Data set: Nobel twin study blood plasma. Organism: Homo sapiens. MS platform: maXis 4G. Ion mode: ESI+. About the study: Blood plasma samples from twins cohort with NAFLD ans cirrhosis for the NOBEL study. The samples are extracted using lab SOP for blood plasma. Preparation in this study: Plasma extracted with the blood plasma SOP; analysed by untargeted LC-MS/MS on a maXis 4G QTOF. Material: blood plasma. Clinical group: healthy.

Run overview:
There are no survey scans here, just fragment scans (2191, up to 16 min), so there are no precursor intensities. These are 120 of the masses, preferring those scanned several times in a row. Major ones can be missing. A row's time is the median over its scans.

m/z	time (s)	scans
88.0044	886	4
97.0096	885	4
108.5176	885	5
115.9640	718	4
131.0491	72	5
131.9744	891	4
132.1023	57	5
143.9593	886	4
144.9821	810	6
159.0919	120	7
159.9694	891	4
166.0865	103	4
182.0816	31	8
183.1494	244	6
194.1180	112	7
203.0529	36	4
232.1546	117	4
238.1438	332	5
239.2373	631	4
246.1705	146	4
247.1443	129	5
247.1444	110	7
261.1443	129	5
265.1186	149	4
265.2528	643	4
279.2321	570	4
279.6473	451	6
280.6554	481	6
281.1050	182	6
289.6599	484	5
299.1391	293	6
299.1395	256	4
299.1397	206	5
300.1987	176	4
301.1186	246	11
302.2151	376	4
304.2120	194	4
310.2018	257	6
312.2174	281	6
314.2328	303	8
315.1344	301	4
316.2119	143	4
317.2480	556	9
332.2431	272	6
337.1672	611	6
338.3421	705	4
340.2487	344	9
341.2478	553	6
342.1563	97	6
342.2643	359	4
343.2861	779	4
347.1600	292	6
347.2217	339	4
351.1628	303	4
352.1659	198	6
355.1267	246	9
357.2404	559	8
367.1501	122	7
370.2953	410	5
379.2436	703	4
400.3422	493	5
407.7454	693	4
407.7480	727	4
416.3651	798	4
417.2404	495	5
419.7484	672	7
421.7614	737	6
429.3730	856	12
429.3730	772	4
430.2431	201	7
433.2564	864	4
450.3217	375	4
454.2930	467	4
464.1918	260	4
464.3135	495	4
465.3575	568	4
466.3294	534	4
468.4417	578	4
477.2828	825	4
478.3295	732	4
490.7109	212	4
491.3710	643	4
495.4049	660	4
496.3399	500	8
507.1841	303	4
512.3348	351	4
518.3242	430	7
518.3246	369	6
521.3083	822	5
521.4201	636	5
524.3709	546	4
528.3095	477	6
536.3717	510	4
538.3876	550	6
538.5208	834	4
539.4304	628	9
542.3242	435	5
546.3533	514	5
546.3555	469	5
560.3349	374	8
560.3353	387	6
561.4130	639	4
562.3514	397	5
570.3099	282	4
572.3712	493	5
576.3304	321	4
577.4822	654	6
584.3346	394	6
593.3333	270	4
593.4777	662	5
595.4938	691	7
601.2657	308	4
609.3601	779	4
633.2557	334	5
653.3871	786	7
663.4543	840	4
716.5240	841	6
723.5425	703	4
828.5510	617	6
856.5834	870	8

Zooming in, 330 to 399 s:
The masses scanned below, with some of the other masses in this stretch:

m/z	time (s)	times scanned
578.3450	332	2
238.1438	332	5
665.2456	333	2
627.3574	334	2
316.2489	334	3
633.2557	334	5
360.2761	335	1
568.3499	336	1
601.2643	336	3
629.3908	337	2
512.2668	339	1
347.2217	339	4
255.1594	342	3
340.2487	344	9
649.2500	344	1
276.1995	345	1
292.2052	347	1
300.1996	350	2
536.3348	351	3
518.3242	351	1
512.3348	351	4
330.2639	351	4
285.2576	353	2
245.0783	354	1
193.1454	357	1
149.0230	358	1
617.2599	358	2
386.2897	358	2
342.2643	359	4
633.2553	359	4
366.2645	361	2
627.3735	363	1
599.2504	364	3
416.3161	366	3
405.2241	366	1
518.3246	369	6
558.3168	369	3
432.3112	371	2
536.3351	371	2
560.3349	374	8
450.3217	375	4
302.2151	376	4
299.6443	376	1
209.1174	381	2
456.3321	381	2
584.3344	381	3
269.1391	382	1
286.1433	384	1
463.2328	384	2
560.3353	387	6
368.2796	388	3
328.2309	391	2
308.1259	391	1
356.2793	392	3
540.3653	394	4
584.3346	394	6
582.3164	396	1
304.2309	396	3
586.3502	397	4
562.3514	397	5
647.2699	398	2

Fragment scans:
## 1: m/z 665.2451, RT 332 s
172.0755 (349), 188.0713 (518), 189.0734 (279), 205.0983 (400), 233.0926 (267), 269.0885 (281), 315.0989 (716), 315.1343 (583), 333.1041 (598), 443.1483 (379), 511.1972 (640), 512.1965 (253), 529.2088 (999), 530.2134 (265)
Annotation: Not annotated.

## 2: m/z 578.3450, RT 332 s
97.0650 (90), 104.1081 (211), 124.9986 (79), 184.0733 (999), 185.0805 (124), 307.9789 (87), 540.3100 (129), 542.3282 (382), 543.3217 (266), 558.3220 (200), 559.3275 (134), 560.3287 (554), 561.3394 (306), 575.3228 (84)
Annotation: Ion formula C28H53NO9P+; adduct and structure open. A better scan would help confirm this.

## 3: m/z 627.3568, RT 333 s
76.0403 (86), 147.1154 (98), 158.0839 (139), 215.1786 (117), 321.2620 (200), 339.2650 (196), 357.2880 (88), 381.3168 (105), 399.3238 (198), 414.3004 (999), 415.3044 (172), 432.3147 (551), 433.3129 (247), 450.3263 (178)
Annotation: Ion formula probably C32H52NO11+. The selected precursor is its M+1 isotope peak.

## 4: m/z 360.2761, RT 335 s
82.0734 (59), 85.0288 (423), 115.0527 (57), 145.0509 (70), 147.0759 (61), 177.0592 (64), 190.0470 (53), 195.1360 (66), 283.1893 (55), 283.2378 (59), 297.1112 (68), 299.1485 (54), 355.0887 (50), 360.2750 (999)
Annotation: Ion formula probably C19H38NO5+. A better scan would help confirm this.

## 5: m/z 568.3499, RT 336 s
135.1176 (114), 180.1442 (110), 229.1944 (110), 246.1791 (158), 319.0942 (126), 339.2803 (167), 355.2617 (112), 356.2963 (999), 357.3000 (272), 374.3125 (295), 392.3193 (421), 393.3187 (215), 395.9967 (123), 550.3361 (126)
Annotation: Ion formula probably C30H50NO9+. A better scan would help confirm this.

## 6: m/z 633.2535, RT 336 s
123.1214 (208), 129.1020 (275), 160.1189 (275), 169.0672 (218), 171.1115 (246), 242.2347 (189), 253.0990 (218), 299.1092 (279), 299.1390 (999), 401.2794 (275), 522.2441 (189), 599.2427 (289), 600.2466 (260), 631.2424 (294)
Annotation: By mass alone: 129.1020 C6H13N2O+.

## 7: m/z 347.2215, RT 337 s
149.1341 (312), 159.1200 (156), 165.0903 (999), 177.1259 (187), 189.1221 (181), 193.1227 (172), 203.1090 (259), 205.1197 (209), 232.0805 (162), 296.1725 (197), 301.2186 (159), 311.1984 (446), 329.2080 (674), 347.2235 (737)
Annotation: Ion formula C21H31O4+; adduct and structure open.

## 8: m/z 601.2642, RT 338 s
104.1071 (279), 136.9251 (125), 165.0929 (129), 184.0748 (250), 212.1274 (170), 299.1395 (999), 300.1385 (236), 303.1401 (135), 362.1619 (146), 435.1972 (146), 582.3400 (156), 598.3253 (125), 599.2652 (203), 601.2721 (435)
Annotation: Ion formula probably C33H37N4O7+. A better scan would help confirm this. Confidence 0.71.
Annotated peaks: 104.1071 C5H14NO+ | 212.1274 C11H18NO3+ | 299.1395 C17H19N2O3+ | 300.1385 C21H18NO+ | 362.1619 C22H22N2O3+•

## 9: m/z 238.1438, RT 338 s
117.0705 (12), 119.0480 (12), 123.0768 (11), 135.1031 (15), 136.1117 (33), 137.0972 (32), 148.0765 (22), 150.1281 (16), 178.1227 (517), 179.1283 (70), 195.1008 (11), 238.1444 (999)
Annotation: Likely formula C13H19NO3 ([M+H]+, ion C13H20NO3+). A better scan would help confirm this. Confidence 0.83.
Annotated peaks: 136.1117 C9H14N+ | 148.0765 C9H10NO+ | 178.1227 C11H16NO+ | 238.1444 C13H20NO3+ precursor

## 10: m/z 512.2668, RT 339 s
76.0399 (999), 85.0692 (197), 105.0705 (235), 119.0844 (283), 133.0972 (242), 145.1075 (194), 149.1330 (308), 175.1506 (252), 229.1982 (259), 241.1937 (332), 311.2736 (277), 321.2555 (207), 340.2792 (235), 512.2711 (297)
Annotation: Ion formula probably C26H42NO7S+. A better scan would help confirm this.

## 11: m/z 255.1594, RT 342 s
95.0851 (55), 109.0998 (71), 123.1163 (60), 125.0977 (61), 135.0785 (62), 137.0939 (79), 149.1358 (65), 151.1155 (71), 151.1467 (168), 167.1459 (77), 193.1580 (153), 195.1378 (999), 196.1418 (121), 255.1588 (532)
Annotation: Likely formula C14H22O4 ([M+H]+, ion C14H23O4+). Confidence 0.77.
Annotated peaks: 95.0851 C7H11+ | 123.1163 C9H15+ | 193.1580 C13H21O+ | 195.1378 C12H19O2+ | 255.1588 C14H23O4+ precursor

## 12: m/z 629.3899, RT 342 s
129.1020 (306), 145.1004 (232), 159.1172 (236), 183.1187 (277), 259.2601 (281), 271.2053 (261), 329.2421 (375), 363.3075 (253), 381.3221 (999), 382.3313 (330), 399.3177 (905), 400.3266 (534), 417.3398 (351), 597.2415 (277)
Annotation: By mass alone: 159.1172 C12H15+, 129.1020 C6H13N2O+.

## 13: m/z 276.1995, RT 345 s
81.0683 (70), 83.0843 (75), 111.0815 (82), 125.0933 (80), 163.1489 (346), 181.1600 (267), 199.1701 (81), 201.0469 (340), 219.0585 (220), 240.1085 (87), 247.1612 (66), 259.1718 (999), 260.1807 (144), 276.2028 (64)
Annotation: Ion formula probably C14H30NO2S+. Confidence 0.59.
Annotated peaks: 163.1489 C12H19+ | 199.1701 C12H23O2+ | 259.1718 C14H27O2S+

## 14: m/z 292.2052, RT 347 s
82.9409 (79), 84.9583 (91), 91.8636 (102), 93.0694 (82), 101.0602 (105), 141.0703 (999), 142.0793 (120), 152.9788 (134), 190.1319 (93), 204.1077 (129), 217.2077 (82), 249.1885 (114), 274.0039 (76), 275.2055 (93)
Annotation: Ion formula probably C21H26N+. Confidence 0.72. Likely class: Naphthalenes.
Annotated peaks: 93.0694 C7H9+ | 141.0703 C11H9+

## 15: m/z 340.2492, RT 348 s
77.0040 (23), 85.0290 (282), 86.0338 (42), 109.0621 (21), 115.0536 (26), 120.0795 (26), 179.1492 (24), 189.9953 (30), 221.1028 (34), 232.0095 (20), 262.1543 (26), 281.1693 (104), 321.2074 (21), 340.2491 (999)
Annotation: Ion formula C19H34NO4+; adduct and structure open. Confidence 0.94. Likely class: Fatty Acyls. A better scan would help confirm this.
Annotated peaks: 85.0290 C4H5O2+ | 115.0536 C9H7+ | 340.2491 C19H34NO4+ precursor

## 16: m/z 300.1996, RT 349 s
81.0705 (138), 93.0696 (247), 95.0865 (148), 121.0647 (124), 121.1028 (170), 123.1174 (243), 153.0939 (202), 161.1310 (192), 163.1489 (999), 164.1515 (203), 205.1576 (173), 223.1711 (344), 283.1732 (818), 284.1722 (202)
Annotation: Ion formula probably C16H30NO2S+. Confidence 0.79.
Annotated peaks: 81.0705 C6H9+ | 93.0696 C7H9+ | 95.0865 C7H11+ | 121.0647 C8H9O+ | 123.1174 C9H15+ | 163.1489 C12H19+ | 283.1732 C16H27O2S+

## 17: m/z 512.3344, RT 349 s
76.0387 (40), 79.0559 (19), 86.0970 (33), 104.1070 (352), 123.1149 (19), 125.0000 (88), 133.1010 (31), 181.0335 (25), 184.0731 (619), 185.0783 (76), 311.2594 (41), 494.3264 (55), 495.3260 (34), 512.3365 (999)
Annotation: A weak lead: LPC 16:0;O, C24H50NO8P, [M+H]+. Confidence 0.93.
Annotated peaks: 76.0387 C2H6NO2+ | 86.0970 C5H12N+ | 104.1070 C5H14NO+ | 125.0000 C2H6O4P+ | 133.1010 C10H13+ | 184.0731 C5H15NO4P+ | 512.3365 C24H51NO8P+ precursor

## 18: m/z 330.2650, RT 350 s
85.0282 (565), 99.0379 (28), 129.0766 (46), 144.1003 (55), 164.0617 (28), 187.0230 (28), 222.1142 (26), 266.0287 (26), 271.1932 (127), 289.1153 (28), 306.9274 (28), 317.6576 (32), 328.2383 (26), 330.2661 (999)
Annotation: Formula candidates: C18H36NO4+, score 0.16. By mass alone: 85.0282 C4H5O2+.

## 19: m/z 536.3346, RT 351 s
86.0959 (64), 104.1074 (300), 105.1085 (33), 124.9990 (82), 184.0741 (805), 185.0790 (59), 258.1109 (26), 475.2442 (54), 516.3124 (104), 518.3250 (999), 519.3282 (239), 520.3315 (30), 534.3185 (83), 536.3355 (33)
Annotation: Likely formula C26H50NO8P ([M+H]+, ion C26H51NO8P+). Confidence 0.80. Likely class: Glycerophospholipids.
Annotated peaks: 86.0959 C5H12N+ | 104.1074 C5H14NO+ | 124.9990 C2H6O4P+ | 184.0741 C5H15NO4P+ | 518.3250 C26H49NO7P+ | 536.3355 C26H51NO8P+ precursor

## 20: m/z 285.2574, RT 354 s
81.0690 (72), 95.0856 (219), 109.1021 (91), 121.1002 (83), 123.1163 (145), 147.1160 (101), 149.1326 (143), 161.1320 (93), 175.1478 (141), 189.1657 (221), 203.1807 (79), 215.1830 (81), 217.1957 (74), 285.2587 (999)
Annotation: Ion formula probably C21H33+. A better scan would help confirm this. Confidence 0.85.
Annotated peaks: 81.0690 C6H9+ | 95.0856 C7H11+ | 109.1021 C8H13+ | 123.1163 C9H15+ | 147.1160 C11H15+ | 149.1326 C11H17+ | 161.1320 C12H17+ | 175.1478 C13H19+ | 217.1957 C16H25+ | 285.2587 C21H33+ precursor
Ranked candidates: CC=C(C)C=CC(C)=C(C)C=CC1=C(C)CCCC1(C)C as [M+H]+ (0.05) | CC1=CCC2(C)C3CCC4(C)C(O)CCC4C3CCC2(C)C1 as [M+H-H2O]+ (0.05) | not listed (0.90)

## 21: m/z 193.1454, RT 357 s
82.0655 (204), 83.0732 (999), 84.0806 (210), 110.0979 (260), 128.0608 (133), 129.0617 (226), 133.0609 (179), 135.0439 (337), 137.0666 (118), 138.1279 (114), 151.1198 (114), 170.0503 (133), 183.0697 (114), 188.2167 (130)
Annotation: By mass alone: 138.1279 C9H16N+, 84.0806 C5H10N+, 82.0655 C5H8N+.

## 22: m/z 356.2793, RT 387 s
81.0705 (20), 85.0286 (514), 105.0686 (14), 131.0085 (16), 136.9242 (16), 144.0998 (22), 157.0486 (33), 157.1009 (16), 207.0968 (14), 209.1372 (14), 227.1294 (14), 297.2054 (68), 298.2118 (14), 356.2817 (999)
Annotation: Formula candidates: C20H38NO4+, score 0.45. Mass differences fit C3H9N to 297.2054. By mass alone: 85.0286 C4H5O2+.

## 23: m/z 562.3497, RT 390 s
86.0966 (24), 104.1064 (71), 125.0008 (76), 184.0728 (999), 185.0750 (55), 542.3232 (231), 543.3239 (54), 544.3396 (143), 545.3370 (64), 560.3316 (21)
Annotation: Ion formula probably C26H54NNaO8P+. This ion alone may not settle the call. Confidence 0.78.
Annotated peaks: 104.1064 C5H14NO+

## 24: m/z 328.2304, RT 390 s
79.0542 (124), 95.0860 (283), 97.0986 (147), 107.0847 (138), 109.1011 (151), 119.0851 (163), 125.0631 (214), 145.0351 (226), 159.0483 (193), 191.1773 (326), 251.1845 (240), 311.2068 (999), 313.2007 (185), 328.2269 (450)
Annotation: Ion formula probably C18H34NO2S+. A better scan would help confirm this.

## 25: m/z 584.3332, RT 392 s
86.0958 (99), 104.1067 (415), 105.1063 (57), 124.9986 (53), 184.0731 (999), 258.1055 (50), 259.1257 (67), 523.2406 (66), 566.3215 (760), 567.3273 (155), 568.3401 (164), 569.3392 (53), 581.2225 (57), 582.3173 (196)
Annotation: Likely formula C30H50NO8P ([M+H]+, ion C30H51NO8P+). Confidence 0.91. Likely class: Glycerophospholipids.
Annotated peaks: 86.0958 C5H12N+ | 104.1067 C5H14NO+ | 184.0731 C5H15NO4P+

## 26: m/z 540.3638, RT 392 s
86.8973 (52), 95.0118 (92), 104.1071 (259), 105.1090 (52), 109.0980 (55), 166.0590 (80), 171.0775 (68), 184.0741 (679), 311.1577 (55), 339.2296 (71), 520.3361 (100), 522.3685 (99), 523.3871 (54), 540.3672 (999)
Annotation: Ion formula C26H55NO8P+; adduct and structure open. A better scan would help confirm this. Confidence 0.95.
Annotated peaks: 95.0118 C5H3O2+ | 104.1071 C5H14NO+ | 171.0775 C5H16O4P+ | 184.0741 C5H15NO4P+ | 339.2296 C16H36O5P+ | 540.3672 C26H55NO8P+ precursor

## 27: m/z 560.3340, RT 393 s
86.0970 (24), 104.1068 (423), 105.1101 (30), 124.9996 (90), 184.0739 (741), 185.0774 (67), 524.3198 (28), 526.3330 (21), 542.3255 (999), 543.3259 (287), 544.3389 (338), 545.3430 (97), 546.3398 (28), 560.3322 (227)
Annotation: Likely the lipid LPC 20:4;O (C28H50NO8P, [M+H]+). Confidence 0.81.
Annotated peaks: 104.1068 C5H14NO+ | 124.9996 C2H6O4P+ | 184.0739 C5H15NO4P+ | 542.3255 C28H49NO7P+ | 560.3322 C28H51NO8P+ precursor

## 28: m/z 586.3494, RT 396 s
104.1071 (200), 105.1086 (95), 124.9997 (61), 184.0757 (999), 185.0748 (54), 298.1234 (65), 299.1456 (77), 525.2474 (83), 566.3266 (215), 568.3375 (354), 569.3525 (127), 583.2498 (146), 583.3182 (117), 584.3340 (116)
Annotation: Likely formula C30H52NO8P ([M+H]+, ion C30H53NO8P+). Confidence 0.85. Likely class: Glycerophospholipids.
Annotated peaks: 104.1071 C5H14NO+ | 124.9997 C2H6O4P+ | 184.0757 C12H10NO+ | 298.1234 C21H16NO+

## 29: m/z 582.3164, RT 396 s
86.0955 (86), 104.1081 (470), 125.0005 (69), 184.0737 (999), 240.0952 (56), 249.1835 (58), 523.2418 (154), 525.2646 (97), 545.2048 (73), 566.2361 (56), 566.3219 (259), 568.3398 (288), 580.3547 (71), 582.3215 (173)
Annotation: Ion formula probably C28H50NNaO8P+. Confidence 0.78. Likely class: Glycerophospholipids.
Annotated peaks: 86.0955 C5H12N+ | 249.1835 C14H26NaO2+ | 523.2418 C25H41NaO8P+ | 582.3215 C28H50NNaO8P+ precursor

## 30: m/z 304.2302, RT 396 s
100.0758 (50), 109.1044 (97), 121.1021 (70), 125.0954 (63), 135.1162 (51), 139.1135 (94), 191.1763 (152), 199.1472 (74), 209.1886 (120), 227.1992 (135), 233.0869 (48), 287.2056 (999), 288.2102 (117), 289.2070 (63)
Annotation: Ion formula probably C16H34NO2S+. A better scan would help confirm this.

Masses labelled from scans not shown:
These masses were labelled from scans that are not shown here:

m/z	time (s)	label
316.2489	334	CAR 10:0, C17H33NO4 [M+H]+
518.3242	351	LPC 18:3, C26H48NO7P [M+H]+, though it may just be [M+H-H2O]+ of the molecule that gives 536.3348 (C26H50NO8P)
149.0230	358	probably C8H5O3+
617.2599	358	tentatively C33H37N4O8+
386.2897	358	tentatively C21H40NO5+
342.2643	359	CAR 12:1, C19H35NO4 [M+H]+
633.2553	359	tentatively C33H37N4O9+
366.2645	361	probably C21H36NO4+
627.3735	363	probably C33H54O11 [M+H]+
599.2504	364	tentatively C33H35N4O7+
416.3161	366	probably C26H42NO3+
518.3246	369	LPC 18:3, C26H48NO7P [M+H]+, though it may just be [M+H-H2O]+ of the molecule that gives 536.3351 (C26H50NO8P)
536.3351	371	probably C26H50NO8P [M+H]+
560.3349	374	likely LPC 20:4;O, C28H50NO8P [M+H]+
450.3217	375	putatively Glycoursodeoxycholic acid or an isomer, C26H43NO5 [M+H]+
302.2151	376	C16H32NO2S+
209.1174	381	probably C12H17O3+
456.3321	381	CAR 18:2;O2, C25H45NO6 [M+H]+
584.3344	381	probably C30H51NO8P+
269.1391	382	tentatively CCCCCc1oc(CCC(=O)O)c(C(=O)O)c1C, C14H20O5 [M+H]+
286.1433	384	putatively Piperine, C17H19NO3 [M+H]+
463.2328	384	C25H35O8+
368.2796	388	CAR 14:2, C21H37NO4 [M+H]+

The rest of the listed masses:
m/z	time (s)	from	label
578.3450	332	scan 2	probably C28H53NO9P+
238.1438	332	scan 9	probably C13H19NO3 [M+H]+
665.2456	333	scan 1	not assigned
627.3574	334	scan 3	perhaps an isotope peak of C32H52NO11+
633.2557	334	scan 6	not assigned
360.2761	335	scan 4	tentatively C19H38NO5+
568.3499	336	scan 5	tentatively C30H50NO9+
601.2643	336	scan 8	tentatively C33H37N4O7+
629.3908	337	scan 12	not assigned
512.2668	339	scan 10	tentatively C26H42NO7S+
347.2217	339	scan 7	probably C21H31O4+
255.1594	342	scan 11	probably C14H22O4 [M+H]+
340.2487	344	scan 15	probably C19H34NO4+
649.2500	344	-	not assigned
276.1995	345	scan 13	tentatively C14H30NO2S+
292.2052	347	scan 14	tentatively C21H26N+
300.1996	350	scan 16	tentatively C16H30NO2S+
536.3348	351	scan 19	probably C26H50NO8P [M+H]+
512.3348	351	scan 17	tentatively LPC 16:0;O, C24H50NO8P [M+H]+
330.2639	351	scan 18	not assigned
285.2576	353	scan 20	tentatively C21H33+
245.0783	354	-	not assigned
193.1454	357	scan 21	not assigned
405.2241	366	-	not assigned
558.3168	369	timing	probably [M+Na]+ of the molecule that gives 536.3351 (C26H50NO8P)
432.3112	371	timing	probably [M+H-H2O]+ of the molecule that gives 450.3217 (putatively Glycoursodeoxycholic acid or an isomer)
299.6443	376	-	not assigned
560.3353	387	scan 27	likely LPC 20:4;O, C28H50NO8P [M+H]+
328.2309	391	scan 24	tentatively C18H34NO2S+
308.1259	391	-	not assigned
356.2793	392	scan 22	not assigned
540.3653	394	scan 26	probably C26H55NO8P+
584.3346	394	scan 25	probably C30H50NO8P [M+H]+
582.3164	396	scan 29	tentatively C28H50NNaO8P+
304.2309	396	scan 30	tentatively C16H34NO2S+
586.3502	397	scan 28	probably C30H52NO8P [M+H]+
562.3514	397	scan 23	tentatively C26H54NNaO8P+
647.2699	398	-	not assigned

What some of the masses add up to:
- At 371 s, 2 masses probably come from one molecule, C26H50NO8P: 536.3351 [M+H]+ and 558.3168 [M+Na]+.
- At 375 s, 2 masses probably come from one molecule, putatively Glycoursodeoxycholic acid or an isomer (C26H43NO5): 450.3217 [M+H]+ and 432.3112 [M+H-H2O]+.